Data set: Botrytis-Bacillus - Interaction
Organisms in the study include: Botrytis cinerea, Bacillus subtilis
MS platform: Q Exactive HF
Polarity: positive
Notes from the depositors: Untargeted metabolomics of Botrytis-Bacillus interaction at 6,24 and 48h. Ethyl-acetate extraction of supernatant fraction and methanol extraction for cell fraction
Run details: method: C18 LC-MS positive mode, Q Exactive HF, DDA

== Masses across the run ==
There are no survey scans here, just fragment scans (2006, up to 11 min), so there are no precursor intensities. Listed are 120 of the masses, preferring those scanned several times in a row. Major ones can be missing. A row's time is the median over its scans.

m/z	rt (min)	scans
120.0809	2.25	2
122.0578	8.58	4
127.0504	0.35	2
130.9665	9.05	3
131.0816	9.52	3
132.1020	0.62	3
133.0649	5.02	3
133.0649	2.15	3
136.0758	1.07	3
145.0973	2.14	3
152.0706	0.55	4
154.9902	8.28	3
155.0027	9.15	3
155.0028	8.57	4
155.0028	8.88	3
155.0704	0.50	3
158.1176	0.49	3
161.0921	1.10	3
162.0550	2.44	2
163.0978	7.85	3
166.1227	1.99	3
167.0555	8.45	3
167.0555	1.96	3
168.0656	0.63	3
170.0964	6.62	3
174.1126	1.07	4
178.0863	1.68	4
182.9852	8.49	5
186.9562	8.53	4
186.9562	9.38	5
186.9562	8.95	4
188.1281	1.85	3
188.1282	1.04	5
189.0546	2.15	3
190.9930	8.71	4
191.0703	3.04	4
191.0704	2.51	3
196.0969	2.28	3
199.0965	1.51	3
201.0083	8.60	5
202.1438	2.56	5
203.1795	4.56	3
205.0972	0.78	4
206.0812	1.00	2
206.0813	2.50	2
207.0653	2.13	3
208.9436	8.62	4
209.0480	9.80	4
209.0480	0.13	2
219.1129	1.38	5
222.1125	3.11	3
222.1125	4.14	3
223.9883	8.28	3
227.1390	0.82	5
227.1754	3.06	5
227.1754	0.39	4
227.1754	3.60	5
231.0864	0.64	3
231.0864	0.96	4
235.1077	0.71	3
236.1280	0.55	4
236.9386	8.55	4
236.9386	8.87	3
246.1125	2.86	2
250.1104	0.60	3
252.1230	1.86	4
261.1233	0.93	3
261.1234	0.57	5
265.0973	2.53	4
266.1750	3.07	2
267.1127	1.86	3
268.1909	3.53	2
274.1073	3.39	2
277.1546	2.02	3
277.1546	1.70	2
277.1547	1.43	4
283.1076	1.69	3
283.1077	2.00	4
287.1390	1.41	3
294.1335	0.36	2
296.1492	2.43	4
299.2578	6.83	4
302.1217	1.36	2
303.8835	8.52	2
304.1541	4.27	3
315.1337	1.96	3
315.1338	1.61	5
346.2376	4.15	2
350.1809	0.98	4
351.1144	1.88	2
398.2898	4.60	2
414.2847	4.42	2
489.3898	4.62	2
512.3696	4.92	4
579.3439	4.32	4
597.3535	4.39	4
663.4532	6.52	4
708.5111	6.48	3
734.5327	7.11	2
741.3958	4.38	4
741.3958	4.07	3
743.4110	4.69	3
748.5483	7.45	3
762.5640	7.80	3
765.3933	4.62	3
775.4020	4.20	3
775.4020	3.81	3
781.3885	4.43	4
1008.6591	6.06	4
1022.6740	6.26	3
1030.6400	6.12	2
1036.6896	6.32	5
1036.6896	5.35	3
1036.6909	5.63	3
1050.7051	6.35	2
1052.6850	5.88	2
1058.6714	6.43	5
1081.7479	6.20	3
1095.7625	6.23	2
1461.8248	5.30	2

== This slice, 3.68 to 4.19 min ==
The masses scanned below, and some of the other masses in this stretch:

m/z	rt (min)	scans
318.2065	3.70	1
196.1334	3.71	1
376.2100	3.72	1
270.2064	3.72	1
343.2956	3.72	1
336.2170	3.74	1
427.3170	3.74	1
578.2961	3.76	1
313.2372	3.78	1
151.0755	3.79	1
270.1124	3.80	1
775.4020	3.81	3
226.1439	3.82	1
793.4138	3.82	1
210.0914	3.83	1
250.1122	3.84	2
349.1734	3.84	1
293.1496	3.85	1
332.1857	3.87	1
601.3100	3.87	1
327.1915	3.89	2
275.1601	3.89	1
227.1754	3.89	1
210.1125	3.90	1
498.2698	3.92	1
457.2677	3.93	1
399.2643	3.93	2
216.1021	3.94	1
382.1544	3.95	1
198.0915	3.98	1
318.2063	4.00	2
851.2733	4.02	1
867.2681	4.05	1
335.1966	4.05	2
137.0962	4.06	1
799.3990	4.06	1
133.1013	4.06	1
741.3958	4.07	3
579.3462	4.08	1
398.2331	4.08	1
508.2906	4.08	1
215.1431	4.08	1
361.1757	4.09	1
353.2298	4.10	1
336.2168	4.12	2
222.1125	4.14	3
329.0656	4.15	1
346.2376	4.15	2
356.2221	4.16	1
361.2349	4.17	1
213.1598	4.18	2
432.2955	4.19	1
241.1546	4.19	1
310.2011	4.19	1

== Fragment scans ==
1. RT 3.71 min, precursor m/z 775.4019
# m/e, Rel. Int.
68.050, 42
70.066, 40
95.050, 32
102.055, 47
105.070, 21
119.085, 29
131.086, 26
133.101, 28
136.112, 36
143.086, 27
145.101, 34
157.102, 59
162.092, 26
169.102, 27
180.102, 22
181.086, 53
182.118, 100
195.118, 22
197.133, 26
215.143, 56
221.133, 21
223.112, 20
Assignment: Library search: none. No formula scored well. Fragments with one fitting formula: 157.102 C12H13+, 136.112 C9H14N+, 102.055 C4H8NO2+, 70.066 C4H8N+, 68.050 C4H6N+.

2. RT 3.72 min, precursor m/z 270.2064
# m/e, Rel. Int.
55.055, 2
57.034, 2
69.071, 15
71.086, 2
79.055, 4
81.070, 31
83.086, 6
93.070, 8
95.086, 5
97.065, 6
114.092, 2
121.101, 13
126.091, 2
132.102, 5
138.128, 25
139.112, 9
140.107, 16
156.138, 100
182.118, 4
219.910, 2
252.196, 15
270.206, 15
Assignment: Composition C15H28NO3+; not identified further. Estimated probability 1.00.

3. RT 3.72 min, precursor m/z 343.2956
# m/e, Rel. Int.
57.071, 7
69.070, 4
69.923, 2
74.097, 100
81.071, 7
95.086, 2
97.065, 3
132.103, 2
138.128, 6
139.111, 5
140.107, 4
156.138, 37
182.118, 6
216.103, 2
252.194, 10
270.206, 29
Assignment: Assigned product ions: 270.206 C15H28NO3+, 156.138 C9H18NO+, 74.097 C4H12N+. Composition C19H39N2O3+; not identified further. Estimated probability 0.99.

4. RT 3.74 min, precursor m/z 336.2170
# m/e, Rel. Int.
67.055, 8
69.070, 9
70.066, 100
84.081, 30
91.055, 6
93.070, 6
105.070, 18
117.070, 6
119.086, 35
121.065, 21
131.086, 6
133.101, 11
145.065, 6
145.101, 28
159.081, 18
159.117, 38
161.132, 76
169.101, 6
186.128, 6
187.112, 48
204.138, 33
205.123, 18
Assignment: Likely formula C19H29NO4 ([M+H]+, ion C19H30NO4+). Estimated probability 0.81.

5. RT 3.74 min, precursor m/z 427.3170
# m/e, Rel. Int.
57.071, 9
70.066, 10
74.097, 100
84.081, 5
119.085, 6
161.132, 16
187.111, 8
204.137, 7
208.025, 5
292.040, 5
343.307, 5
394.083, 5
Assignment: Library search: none. Ranked ion formulas (unconfirmed): C23H43N2O5+ 0.72. Top candidate: [M+H]+ of C23H42N2O5. Fragments with one fitting formula: 161.132 C12H17+, 119.085 C9H11+, 74.097 C4H12N+, 70.066 C4H8N+, 57.071 C4H9+.

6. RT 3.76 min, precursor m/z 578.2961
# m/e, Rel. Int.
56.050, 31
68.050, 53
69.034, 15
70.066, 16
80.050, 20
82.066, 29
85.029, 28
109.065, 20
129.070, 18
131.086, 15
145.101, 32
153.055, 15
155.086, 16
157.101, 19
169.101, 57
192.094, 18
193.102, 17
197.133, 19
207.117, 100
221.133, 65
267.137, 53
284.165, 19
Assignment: Assigned product ions: 267.137 C18H19O2+, 221.133 C17H17+, 207.117 C16H15+, 169.101 C13H13+, 145.101 C11H13+, 85.029 C4H5O2+. Ion formula probably C30H44NO10+. Estimated probability 0.77.

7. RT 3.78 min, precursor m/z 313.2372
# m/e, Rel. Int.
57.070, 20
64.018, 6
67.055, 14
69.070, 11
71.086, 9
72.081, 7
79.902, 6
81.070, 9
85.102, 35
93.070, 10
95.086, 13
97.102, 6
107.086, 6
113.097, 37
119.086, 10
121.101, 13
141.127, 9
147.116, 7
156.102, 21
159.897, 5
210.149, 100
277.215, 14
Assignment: Fragments: 113.097 C7H13O+, 85.102 C6H13+. Ion formula probably C18H33O4+. Estimated probability 0.74.

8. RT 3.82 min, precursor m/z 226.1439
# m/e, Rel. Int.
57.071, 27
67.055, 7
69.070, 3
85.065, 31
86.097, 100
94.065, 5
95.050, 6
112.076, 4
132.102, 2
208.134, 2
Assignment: Composition C12H20NO3+; not identified further. Estimated probability 0.98. Class: Carboxylic acids and derivatives.
Chance of each structure for C12H19NO3 [M+H]+:
  2-[[(2E,4E)-hexa-2,4-dienoyl]amino]-4-methylpentanoic acid, CC=CC=CC(=O)NC(CC(C)C)C(=O)O, p=0.12
  something else, p=0.88

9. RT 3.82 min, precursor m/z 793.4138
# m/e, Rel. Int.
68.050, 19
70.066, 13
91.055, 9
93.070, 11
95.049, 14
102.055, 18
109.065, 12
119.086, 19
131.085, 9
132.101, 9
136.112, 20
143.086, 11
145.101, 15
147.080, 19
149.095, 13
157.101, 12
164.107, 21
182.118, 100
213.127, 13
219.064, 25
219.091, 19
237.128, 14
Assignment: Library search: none. No formula scored well. Fragments with one fitting formula: 145.101 C11H13+, 136.112 C9H14N+, 119.086 C9H11+, 102.055 C4H8NO2+, 68.050 C4H6N+.

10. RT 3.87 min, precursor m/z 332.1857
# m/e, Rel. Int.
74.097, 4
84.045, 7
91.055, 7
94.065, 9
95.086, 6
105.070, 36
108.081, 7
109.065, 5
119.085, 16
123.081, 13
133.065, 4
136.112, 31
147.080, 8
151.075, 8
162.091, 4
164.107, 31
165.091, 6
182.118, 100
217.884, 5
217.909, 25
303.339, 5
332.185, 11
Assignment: Fragments: 182.118 C10H16NO2+, 105.070 C8H9+. Composition C19H26NO4+; not identified further. Estimated probability 1.00.

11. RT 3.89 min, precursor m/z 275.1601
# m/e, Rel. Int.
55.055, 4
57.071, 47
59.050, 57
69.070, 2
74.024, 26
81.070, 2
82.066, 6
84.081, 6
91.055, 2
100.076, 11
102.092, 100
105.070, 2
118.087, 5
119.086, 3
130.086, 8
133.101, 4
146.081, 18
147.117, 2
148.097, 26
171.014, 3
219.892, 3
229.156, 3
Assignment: Assigned ions: 102.092 C5H12NO+, 59.050 C3H7O+, 57.071 C4H9+. Composition C12H23N2O5+; not identified further. Estimated probability 1.00. Class: Carboxylic acids and derivatives.

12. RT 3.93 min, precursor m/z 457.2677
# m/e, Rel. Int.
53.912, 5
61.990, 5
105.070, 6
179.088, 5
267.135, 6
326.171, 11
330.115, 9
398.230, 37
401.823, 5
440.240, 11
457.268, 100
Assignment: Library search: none. Ranked ion formulas (unconfirmed): C24H38N2NaO5+ 0.17. Fragments with one fitting formula: 105.070 C8H9+.

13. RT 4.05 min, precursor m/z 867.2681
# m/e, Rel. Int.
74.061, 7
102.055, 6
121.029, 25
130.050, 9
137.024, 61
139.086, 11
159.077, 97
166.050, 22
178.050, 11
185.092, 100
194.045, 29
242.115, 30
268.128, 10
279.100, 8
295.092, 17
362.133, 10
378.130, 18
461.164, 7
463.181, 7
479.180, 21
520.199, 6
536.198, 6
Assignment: Ion formula probably C39H43N6O17+. Estimated probability 0.60.
Chance of each structure for C39H42N6O17 [M+H]+:
  CC1OC(=O)C(NC(=O)CNC(=O)c2cccc(O)c2O)C(C)OC(=O)C(NC(=O)CNC(=O)c2cccc(O)c2O)C(C)OC(=O)C1NC(=O)CNC(=O)c1ccccc1O (in silico), p=0.06
  CC=C(NC(=O)CNC(=O)c1cccc(O)c1O)C(=O)OC(C)C(NC(=O)CNC(=O)c1cccc(O)c1O)C(=O)OC(C)C(NC(=O)CNC(=O)c1ccccc1O)C(=O)O (in silico), p=0.06
  something else, p=0.88

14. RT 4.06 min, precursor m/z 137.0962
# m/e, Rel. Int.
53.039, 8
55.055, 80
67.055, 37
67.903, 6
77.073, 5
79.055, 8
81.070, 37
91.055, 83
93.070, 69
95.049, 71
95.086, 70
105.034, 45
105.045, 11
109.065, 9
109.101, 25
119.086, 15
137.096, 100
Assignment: Fragment formulas: 95.049 C6H7O+, 91.055 C7H7+, 55.055 C4H7+. Composition C9H13O+; not identified further. Estimated probability 1.00.

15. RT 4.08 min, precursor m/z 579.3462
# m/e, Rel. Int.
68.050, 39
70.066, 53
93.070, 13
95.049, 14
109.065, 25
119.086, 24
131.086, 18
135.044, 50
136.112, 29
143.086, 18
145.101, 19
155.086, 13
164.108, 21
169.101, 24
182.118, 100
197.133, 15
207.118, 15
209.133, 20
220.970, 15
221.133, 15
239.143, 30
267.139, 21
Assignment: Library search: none. No formula scored well. Fragments with one fitting formula: 136.112 C9H14N+, 119.086 C9H11+, 109.065 C7H9O+, 70.066 C4H8N+, 68.050 C4H6N+.

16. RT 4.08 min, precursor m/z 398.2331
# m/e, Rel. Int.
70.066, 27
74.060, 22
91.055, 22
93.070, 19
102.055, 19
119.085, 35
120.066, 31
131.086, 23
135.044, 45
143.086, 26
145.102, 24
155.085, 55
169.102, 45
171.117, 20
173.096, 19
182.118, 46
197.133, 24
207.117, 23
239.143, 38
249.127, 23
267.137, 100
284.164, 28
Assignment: Fragment formulas: 182.118 C10H16NO2+, 155.085 C12H11+, 135.044 C8H7O2+. Ion formula probably C24H32NO4+. Estimated probability 0.80.

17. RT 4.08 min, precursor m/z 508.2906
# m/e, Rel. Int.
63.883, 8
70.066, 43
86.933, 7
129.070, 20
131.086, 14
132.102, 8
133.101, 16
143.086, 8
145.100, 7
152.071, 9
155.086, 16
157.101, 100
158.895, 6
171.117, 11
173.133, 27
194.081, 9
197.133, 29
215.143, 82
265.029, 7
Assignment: Ion formula probably C27H42NO8+. Estimated probability 0.74.

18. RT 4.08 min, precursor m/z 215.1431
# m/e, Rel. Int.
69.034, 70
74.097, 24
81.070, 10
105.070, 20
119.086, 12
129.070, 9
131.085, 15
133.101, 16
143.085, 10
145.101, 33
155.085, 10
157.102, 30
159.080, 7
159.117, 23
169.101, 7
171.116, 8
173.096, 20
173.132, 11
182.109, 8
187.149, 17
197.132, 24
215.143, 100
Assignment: Composition C15H19O+; not identified further. Estimated probability 1.00.

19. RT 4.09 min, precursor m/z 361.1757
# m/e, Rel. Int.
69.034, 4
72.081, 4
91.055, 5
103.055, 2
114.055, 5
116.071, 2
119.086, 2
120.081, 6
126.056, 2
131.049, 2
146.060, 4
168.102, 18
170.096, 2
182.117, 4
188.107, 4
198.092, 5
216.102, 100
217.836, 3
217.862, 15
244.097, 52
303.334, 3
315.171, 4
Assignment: Level 4: C19H24N2O5 | [M+H]+.

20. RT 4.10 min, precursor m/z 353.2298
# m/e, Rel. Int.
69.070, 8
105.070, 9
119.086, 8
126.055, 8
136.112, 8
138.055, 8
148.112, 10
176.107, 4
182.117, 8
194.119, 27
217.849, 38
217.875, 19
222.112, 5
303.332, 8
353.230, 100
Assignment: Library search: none. No formula scored well. Fragments with one fitting formula: 148.112 C10H14N+, 138.055 C7H8NO2+, 126.055 C6H8NO2+, 105.070 C8H9+, 69.070 C5H9+.

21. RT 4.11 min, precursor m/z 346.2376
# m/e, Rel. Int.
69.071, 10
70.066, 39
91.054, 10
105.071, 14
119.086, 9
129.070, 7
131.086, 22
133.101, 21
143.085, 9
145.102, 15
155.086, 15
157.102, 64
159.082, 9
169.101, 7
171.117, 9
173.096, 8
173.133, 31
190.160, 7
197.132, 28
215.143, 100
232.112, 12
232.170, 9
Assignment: Assigned product ions: 215.143 C15H19O+, 157.102 C12H13+. Composition C21H32NO3+; not identified further. Estimated probability 1.00.

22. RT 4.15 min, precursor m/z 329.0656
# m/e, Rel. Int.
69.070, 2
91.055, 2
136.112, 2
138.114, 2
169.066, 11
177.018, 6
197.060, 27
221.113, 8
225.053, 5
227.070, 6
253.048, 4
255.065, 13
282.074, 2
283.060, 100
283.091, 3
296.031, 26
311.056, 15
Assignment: Likely formula C17H12O7 ([M+H]+, ion C17H13O7+). Estimated probability 0.96.

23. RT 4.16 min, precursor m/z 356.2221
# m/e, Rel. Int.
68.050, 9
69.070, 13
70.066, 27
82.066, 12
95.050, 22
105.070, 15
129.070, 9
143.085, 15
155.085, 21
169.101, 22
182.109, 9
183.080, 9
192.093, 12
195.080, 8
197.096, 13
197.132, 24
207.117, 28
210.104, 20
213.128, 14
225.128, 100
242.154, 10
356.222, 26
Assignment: Composition C22H30NO3+; not identified further. Estimated probability 0.96.

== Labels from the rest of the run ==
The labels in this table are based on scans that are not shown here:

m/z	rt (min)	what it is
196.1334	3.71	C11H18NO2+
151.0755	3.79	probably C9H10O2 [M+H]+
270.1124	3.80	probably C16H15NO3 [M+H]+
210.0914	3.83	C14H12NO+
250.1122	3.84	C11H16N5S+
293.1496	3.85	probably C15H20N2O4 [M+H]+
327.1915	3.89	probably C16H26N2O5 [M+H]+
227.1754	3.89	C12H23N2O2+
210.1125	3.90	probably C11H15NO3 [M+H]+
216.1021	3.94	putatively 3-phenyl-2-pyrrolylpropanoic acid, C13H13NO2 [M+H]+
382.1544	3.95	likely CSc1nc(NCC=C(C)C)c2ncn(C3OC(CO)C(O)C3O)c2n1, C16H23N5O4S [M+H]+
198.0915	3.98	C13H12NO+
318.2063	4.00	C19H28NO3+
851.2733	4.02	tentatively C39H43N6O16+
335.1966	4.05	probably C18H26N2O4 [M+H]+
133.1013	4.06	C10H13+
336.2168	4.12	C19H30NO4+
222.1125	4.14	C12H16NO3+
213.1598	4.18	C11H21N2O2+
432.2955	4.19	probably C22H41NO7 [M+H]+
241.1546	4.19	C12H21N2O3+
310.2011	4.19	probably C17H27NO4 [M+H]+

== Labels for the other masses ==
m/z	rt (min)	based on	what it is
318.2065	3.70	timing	probably [M+H-H2O]+ of the molecule that gives 336.2170 (C19H29NO4)
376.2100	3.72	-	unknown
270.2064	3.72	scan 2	C15H28NO3+
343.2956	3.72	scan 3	C19H39N2O3+
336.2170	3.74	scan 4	probably C19H29NO4 [M+H]+
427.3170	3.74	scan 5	unknown
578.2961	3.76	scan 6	tentatively C30H44NO10+
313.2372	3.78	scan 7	tentatively C18H33O4+
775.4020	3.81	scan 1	unknown
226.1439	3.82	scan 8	C12H20NO3+
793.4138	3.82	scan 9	unknown
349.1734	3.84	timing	probably [M+Na]+ of the molecule that gives 327.1915 (C16H26N2O5)
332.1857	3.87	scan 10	C19H26NO4+
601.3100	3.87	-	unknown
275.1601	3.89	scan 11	C12H23N2O5+
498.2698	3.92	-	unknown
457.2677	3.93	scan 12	unknown
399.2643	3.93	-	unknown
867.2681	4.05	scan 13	tentatively C39H43N6O17+
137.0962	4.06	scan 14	C9H13O+
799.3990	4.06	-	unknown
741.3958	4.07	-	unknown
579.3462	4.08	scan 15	unknown
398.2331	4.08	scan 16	tentatively C24H32NO4+
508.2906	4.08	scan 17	tentatively C27H42NO8+
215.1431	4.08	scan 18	C15H19O+
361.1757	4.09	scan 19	probably C19H24N2O5 [M+H]+
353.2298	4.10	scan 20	unknown
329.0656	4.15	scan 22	probably C17H12O7 [M+H]+
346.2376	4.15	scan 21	C21H32NO3+
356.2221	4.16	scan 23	C22H30NO3+
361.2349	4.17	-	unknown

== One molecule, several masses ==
- At 3.74 min, 2 masses probably come from one molecule, C19H29NO4: 336.2170 [M+H]+ and 318.2065 [M+H-H2O]+.
- At 3.89 min, 2 masses probably come from one molecule, C16H26N2O5: 327.1915 [M+H]+ and 349.1734 [M+Na]+.